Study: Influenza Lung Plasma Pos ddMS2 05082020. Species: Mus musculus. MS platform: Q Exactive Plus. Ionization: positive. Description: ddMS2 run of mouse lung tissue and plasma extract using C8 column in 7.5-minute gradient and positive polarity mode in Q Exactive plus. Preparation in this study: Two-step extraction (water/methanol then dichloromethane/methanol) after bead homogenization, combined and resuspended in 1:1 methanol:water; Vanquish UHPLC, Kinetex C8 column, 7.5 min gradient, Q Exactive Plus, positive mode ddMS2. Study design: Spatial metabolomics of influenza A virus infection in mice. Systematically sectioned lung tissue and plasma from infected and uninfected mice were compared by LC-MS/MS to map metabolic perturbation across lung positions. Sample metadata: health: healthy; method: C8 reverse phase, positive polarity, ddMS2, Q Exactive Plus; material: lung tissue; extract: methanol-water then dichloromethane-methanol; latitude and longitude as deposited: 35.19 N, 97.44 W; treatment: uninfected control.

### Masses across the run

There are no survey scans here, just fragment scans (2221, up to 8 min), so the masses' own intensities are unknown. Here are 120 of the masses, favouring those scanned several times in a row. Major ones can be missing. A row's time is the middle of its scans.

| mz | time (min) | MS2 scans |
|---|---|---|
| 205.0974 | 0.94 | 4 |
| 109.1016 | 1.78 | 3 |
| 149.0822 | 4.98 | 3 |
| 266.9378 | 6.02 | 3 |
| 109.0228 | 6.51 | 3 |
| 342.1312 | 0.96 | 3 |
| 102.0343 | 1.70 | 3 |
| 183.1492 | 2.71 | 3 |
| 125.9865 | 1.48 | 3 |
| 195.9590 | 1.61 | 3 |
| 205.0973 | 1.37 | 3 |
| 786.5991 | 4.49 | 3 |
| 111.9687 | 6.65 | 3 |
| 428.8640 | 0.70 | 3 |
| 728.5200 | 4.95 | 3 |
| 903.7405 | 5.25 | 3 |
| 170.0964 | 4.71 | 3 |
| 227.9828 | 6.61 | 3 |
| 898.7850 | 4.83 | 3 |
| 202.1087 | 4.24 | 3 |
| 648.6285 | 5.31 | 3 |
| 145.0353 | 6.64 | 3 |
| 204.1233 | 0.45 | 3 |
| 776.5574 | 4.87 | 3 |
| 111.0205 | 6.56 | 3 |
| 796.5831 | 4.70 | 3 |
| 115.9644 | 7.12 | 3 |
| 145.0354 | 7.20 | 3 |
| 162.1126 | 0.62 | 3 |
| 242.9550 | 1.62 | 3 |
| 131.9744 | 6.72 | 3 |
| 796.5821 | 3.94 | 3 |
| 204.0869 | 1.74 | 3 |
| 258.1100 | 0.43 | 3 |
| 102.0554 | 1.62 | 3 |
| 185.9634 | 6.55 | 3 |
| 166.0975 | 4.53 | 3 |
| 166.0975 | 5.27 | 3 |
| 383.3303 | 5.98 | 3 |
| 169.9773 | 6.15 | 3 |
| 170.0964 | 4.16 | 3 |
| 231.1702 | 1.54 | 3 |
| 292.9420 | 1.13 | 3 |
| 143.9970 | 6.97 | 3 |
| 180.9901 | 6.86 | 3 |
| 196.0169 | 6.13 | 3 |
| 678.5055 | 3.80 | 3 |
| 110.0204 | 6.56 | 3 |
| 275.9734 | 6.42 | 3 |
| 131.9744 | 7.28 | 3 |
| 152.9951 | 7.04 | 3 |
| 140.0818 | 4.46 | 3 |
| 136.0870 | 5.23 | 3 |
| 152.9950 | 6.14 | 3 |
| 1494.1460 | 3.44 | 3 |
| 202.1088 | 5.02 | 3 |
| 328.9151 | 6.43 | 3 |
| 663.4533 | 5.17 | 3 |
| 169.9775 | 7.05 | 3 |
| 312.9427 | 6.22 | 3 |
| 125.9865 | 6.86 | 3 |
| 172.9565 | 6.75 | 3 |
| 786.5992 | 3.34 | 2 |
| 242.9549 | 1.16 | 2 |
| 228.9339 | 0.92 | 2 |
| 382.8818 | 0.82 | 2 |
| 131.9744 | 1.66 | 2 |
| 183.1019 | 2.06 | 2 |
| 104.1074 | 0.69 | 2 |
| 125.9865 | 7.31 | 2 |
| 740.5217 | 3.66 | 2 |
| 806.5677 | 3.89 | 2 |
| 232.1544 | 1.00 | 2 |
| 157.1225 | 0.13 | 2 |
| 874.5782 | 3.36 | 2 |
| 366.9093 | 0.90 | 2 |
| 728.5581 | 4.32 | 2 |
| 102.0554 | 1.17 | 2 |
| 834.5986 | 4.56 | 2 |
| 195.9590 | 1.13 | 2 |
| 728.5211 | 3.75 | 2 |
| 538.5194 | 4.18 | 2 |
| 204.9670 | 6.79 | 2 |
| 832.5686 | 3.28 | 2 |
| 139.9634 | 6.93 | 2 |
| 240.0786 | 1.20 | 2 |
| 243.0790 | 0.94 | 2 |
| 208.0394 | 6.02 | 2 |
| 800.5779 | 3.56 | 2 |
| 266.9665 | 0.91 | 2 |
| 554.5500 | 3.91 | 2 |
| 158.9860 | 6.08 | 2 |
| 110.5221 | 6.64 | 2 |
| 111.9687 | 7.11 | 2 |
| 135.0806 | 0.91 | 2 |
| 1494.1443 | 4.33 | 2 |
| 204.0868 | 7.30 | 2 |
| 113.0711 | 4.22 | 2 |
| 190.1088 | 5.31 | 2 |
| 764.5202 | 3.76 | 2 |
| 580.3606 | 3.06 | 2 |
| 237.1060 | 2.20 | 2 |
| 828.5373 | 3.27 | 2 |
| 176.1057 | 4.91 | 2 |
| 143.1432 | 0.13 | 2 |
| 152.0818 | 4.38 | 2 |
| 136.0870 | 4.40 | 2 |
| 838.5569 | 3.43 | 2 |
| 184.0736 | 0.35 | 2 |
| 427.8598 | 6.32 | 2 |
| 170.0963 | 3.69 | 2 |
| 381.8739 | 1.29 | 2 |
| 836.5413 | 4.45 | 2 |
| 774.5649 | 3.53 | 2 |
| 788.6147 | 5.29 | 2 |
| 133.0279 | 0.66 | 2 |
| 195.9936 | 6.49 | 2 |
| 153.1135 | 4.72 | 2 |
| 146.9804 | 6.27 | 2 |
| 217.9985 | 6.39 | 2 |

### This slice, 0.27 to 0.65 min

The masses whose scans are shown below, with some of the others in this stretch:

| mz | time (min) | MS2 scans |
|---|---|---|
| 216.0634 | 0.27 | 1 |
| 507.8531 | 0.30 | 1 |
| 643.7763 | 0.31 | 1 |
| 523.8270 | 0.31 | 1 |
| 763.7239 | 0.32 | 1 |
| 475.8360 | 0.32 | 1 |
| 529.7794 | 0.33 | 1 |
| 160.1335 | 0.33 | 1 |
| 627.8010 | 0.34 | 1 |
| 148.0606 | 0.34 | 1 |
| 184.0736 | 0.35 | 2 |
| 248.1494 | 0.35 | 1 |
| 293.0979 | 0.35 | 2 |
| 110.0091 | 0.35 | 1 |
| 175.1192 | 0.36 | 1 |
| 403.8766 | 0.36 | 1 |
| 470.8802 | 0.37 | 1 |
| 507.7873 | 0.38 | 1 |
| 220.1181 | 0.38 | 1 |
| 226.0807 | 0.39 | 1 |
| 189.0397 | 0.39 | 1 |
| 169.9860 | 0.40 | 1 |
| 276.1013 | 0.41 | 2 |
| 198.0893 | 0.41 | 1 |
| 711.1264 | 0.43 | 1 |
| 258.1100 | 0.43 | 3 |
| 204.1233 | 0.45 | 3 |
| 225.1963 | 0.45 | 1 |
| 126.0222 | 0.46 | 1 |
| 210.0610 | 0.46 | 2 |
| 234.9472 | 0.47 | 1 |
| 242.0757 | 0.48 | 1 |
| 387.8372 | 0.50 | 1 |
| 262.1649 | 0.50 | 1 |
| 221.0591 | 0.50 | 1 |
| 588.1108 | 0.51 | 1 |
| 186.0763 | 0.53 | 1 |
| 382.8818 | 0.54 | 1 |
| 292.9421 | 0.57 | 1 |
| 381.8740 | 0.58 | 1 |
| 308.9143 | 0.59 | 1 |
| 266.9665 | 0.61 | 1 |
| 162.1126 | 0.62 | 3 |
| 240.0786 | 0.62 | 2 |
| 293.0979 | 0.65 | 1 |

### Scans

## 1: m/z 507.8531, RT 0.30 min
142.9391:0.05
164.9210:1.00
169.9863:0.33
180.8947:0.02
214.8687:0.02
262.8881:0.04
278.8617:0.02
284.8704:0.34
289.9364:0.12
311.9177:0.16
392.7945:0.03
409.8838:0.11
Likely inorganic or metal-containing ion. Estimated probability 0.65.

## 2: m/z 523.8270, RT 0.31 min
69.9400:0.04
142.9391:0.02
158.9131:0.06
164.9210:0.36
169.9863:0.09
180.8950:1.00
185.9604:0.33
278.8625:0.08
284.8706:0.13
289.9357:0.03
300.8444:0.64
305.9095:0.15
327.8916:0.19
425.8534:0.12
Likely inorganic or metal-containing ion. Estimated probability 0.65.

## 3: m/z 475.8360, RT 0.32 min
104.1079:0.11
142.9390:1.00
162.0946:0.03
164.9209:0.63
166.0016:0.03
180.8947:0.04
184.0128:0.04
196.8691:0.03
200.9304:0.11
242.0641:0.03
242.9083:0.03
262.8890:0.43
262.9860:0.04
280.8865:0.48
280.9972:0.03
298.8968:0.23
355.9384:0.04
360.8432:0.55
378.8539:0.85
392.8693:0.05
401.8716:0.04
Likely inorganic or metal-containing ion. Estimated probability 0.80.

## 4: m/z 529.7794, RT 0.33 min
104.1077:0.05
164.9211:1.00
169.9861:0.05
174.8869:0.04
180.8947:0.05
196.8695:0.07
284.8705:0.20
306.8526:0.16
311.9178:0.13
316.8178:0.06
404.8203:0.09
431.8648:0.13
Likely inorganic or metal-containing ion. Estimated probability 0.65.

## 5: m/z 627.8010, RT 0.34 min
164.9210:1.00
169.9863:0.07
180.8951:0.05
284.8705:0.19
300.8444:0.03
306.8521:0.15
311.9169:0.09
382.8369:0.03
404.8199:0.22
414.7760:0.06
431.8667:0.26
Likely inorganic or metal-containing ion. Estimated probability 0.65.

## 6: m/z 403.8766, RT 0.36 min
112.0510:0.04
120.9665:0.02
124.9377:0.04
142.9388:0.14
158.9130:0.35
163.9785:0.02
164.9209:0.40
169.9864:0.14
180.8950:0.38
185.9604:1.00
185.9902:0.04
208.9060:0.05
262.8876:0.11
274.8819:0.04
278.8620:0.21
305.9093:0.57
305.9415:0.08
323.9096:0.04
Likely inorganic or metal-containing ion. Estimated probability 0.65.

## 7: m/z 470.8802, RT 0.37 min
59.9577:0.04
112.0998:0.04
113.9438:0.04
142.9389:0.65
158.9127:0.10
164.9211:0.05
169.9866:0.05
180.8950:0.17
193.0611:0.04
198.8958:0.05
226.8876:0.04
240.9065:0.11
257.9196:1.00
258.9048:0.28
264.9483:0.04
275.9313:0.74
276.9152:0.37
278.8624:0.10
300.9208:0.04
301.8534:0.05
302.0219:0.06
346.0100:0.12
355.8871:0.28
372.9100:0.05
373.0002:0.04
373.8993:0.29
Likely inorganic or metal-containing ion. Estimated probability 0.80.

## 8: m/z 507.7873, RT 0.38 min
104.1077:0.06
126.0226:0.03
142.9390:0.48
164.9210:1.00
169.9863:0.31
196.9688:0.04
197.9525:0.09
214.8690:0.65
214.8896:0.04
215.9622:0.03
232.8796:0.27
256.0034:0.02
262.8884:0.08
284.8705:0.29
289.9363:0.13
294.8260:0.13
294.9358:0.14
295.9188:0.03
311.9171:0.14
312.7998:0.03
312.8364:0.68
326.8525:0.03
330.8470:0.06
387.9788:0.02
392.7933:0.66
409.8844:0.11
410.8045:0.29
Likely inorganic or metal-containing ion. Estimated probability 0.65.

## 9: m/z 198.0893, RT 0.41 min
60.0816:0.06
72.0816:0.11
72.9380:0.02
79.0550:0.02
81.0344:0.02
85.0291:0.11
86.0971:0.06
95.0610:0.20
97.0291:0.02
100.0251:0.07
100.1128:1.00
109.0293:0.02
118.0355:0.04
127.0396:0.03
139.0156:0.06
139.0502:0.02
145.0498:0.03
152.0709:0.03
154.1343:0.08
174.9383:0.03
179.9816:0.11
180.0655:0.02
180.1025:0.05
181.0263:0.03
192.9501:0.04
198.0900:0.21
Best ion formula, uncertain: C8H17KNO2+. Another ion of the same compound would help confirm this. Estimated probability 0.87.
Peak assignments:
  m/z 60.0816 C3H10N+
  m/z 72.0816 C4H10N+
  m/z 85.0291 C4H5O2+
  m/z 86.0971 C5H12N+
  m/z 100.1128 C6H14N+ loss of C2H3KO2
  m/z 139.0156 C5H8KO2+ loss of C3H9N
  m/z 198.0900 precursor

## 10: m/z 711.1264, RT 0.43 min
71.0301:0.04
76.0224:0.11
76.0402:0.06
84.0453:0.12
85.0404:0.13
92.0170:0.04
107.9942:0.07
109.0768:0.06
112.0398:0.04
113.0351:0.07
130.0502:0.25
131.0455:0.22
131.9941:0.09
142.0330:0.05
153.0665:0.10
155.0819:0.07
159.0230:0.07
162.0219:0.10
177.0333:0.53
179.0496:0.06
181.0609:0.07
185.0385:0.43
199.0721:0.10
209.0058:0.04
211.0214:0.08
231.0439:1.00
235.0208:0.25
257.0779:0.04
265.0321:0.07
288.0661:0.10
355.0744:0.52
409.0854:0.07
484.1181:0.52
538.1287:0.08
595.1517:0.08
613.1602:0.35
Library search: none. No confident formula. Fragments with one fitting formula: 130.0502 C5H8NO3+, 113.0351 C4H5N2O2+, 109.0768 C6H9N2+, 85.0404 C3H5N2O+, 84.0453 C4H6NO+, 76.0402 C2H6NO2+.

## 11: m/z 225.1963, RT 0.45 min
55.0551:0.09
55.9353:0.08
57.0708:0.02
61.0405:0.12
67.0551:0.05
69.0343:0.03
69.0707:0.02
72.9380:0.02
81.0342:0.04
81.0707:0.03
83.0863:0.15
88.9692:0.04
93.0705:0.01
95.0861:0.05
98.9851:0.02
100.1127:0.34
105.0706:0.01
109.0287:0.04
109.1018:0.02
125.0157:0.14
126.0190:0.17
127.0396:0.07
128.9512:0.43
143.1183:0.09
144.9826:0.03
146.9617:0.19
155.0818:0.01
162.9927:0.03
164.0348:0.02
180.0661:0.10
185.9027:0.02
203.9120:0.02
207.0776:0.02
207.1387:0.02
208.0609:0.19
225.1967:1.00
The ion is C13H25N2O+.

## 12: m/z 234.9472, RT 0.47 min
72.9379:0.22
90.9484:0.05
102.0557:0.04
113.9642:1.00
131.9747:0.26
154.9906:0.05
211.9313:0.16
Likely inorganic or metal-containing ion. Estimated probability 0.80.

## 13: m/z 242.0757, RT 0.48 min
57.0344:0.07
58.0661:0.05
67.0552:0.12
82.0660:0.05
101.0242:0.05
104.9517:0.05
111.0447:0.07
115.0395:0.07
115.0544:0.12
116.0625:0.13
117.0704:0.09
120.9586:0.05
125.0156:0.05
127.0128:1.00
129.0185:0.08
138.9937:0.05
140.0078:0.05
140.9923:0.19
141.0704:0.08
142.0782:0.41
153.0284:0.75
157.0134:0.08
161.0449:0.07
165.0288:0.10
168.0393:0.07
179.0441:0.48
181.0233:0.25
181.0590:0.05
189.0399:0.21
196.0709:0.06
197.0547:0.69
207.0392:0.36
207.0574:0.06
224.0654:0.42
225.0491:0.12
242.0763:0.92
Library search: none. No confident formula. Precursor loses H2O + NH3 to 207.0392, CH3NO to 197.0547. Fragments with one fitting formula: 141.0704 C11H9+, 115.0544 C9H7+, 115.0395 C5H7O3+, 57.0344 C3H5O+.

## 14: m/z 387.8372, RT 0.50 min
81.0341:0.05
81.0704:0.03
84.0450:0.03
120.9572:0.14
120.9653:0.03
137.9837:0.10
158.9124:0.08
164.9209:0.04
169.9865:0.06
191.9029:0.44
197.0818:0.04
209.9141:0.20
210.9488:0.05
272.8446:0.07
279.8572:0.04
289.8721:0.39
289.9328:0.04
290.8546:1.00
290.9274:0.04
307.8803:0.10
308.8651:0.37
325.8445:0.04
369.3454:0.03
Likely inorganic or metal-containing ion. Estimated probability 0.80.

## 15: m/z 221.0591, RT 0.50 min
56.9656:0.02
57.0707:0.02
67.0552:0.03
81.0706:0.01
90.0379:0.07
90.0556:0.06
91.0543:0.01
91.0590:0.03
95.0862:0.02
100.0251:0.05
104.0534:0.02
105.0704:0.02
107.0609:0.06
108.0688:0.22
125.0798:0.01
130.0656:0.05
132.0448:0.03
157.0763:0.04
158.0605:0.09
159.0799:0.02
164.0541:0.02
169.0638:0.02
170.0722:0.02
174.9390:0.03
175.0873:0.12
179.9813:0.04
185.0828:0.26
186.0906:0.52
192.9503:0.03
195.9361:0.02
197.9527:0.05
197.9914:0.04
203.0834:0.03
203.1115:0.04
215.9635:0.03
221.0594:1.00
Best ion formula, uncertain: C10H10ClN4+. Estimated probability 0.69.
Peak assignments:
  m/z 67.0552 C5H7+
  m/z 107.0609 C6H7N2+
  m/z 108.0688 C6H8N2+•
  m/z 130.0656 C9H8N+ loss of CH2ClN3
  m/z 157.0763 C10H9N2+ loss of HClN2
  m/z 158.0605 C8H6N4+•
  m/z 185.0828 C10H9N4+ loss of HCl
  m/z 186.0906 C10H10N4+•
  m/z 221.0594 precursor

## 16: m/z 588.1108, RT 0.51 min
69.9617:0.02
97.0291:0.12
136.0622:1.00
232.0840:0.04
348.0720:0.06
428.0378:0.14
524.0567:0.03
Likely CCOC1OC(COP(=O)(O)OP(=O)(O)OCC2OC(n3cnc4c(N)ncnc43)C(O)C2O)C(O)C1O or a close isomer (C17H27N5O14P2, [M+H]+). Estimated probability 0.70. Class: Purine nucleotides.
Peak assignments:
  m/z 97.0291 C5H5O2+

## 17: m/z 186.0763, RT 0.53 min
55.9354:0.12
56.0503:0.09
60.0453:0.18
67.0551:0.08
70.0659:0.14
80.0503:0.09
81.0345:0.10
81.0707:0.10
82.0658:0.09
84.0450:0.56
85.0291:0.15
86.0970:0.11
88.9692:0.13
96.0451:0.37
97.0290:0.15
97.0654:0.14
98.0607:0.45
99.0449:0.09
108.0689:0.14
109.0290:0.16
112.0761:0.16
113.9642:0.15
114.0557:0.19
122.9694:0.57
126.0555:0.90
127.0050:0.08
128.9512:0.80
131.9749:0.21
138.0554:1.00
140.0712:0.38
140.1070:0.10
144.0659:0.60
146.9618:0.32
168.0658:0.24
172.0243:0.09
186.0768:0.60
Ion C8H12NO4+, likely [M+H-2H2O]+ of C8H15NO6; structure open. Estimated probability 0.87.
Peak assignments:
  m/z 56.0503 C3H6N+
  m/z 60.0453 C2H6NO+
  m/z 67.0551 C5H7+
  m/z 70.0659 C4H8N+
  m/z 80.0503 C5H6N+
  m/z 81.0345 C5H5O+
  m/z 81.0707 C6H9+
  m/z 82.0658 C5H8N+
  m/z 84.0450 C4H6NO+
  m/z 85.0291 C4H5O2+
  m/z 86.0970 C5H12N+ loss of C3O4
  m/z 96.0451 C5H6NO+ loss of C3H6O3
  m/z 97.0290 C5H5O2+ loss of C3H7NO2
  m/z 97.0654 C6H9O+ loss of C2H3NO3
  m/z 98.0607 C5H8NO+ loss of C3H4O3
  m/z 99.0449 C5H7O2+ loss of C3H5NO2
  m/z 109.0290 C6H5O2+ loss of C2H7NO2
  m/z 112.0761 C6H10NO+ loss of C2H2O3
  m/z 114.0557 C5H8NO2+ loss of C3H4O2
  m/z 126.0555 C6H8NO2+ loss of C2H4O2
  m/z 138.0554 C7H8NO2+ loss of CH4O2
  m/z 140.0712 C7H10NO2+ loss of CH2O2
  m/z 144.0659 C6H10NO3+ loss of C2H2O
  m/z 168.0658 C8H10NO3+ loss of H2O
  m/z 186.0768 precursor
Candidates, with the chance of each:
  23% N-acetylglucosamine, CC(=O)NC1C(O)OC(CO)C(O)C1O as [M+H-2H2O]+
  18% N-Acetyl-D-Mannosamine, CC(=O)NC(C=O)C(O)C(O)C(O)CO as [M+H-2H2O]+
  6% CC(=O)NC1C2OCC(O2)C(O)C1O as [M+H-H2O]+
  3% 2-Acetamidoglucal, CC(=O)NC1=COC(CO)C(O)C1O as [M+H-H2O]+
  50% other

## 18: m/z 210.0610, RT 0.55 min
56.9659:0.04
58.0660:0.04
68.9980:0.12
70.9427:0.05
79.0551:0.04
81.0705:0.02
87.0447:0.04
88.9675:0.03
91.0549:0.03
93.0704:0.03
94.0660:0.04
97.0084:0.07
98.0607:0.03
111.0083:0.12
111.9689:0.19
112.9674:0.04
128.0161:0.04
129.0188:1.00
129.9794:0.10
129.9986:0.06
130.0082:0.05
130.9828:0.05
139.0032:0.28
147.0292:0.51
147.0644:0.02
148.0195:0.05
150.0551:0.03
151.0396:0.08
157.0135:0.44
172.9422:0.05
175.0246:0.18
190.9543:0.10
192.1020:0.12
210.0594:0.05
Likely Citric acid, O=C(O)CC(O)(CC(=O)O)C(=O)O (C6H8O7, [M+NH4]+). Estimated probability 0.88. Class: Carboxylic acids and derivatives.
Peak assignments:
  m/z 68.9980 C3HO2+
  m/z 87.0447 C4H7O2+
  m/z 111.0083 C5H3O3+
  m/z 129.0188 C5H5O4+
  m/z 147.0292 C5H7O5+ loss of CH5NO2
  m/z 157.0135 C6H5O5+ loss of 2 H2O + NH3
  m/z 175.0246 C6H7O6+ loss of H2O + NH3
Candidates for C6H8O7 [M+NH4]+, with the chance of each:
  88% Citric acid, O=C(O)CC(O)(CC(=O)O)C(=O)O
  12% other

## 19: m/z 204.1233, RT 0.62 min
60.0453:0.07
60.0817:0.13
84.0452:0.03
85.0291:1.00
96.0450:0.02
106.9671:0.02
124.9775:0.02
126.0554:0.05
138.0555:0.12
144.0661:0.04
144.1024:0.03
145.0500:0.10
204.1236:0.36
[M]+ of C9H18NO4; a weak lead is Acetylcarnitine, CC(=O)OC(CC(=O)O)C[N+](C)(C)C or something close to it. Estimated probability 0.58. Class: Fatty Acyls.
Peak assignments:
  m/z 60.0453 C2H6NO+
  m/z 60.0817 C3H10N+
  m/z 85.0291 C4H5O2+
  m/z 126.0554 C6H8NO2+
  m/z 138.0555 C7H8NO2+
  m/z 144.0661 C6H10NO3+ loss of C3H8O
  m/z 145.0500 C6H9O4+ loss of C3H9N
  m/z 204.1236 precursor

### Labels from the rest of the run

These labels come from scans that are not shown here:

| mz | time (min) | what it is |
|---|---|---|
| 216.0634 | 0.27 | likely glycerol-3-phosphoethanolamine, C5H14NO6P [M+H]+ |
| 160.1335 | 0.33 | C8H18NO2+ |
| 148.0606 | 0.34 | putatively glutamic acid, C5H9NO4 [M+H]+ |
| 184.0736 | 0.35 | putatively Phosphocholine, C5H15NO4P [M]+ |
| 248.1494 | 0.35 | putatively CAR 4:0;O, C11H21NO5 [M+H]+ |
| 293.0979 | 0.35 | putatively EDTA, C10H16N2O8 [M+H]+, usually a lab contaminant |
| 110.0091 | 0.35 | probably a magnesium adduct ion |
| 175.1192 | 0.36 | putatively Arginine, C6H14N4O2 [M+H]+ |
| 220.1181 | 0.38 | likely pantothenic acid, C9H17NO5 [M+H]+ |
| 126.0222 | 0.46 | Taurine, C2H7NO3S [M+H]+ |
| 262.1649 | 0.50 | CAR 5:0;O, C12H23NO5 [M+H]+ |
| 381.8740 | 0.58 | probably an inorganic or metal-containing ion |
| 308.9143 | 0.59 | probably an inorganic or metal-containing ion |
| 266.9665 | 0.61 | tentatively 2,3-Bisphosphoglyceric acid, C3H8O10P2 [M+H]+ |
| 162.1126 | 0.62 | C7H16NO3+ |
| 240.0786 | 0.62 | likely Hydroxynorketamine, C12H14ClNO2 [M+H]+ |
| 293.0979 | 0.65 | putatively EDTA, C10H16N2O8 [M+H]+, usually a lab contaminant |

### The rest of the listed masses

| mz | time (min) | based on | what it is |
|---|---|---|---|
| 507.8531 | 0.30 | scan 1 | probably an inorganic or metal-containing ion |
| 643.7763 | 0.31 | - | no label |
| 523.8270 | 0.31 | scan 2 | probably an inorganic or metal-containing ion |
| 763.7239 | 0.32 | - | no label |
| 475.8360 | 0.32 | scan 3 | probably an inorganic or metal-containing ion |
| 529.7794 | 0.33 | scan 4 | probably an inorganic or metal-containing ion |
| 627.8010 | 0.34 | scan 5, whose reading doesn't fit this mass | no label |
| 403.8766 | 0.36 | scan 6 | probably an inorganic or metal-containing ion |
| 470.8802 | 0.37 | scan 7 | probably an inorganic or metal-containing ion |
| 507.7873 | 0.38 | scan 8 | probably an inorganic or metal-containing ion |
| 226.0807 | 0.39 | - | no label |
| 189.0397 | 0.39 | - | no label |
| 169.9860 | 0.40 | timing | probably [M+2Na-H]+ of the molecule that gives 126.0222 (Taurine) |
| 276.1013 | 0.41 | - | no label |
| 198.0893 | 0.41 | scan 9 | tentatively C8H17KNO2+ |
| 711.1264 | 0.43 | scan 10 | no label |
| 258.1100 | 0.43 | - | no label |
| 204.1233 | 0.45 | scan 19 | tentatively Acetylcarnitine or an isomer, C9H18NO4 [M]+ |
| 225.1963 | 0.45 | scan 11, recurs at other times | probably C13H25N2O+ (perhaps background, or a peak's tail) |
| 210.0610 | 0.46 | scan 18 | likely Citric acid, C6H8O7 [M+NH4]+ |
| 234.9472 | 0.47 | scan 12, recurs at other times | probably an inorganic or metal-containing ion (perhaps background, or a peak's tail) |
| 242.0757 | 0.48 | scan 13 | no label |
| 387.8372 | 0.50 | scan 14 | probably an inorganic or metal-containing ion |
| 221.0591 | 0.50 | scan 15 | tentatively C10H10ClN4+ |
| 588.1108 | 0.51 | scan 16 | likely CCOC1OC(COP(=O)(O)OP(=O)(O)OCC2OC(n3cnc4c(N)ncnc43)C(O)C2O)C(O)C1O or an isomer, C17H27N5O14P2 [M+H]+ |
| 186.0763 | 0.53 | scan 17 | probably C8H15NO6 [M+H-2H2O]+ |
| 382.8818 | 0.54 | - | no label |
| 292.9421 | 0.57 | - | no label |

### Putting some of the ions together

- At 0.46 min, 2 masses probably come from one molecule, Taurine (C2H7NO3S): 126.0222 [M+H]+ and 169.9860 [M+2Na-H]+.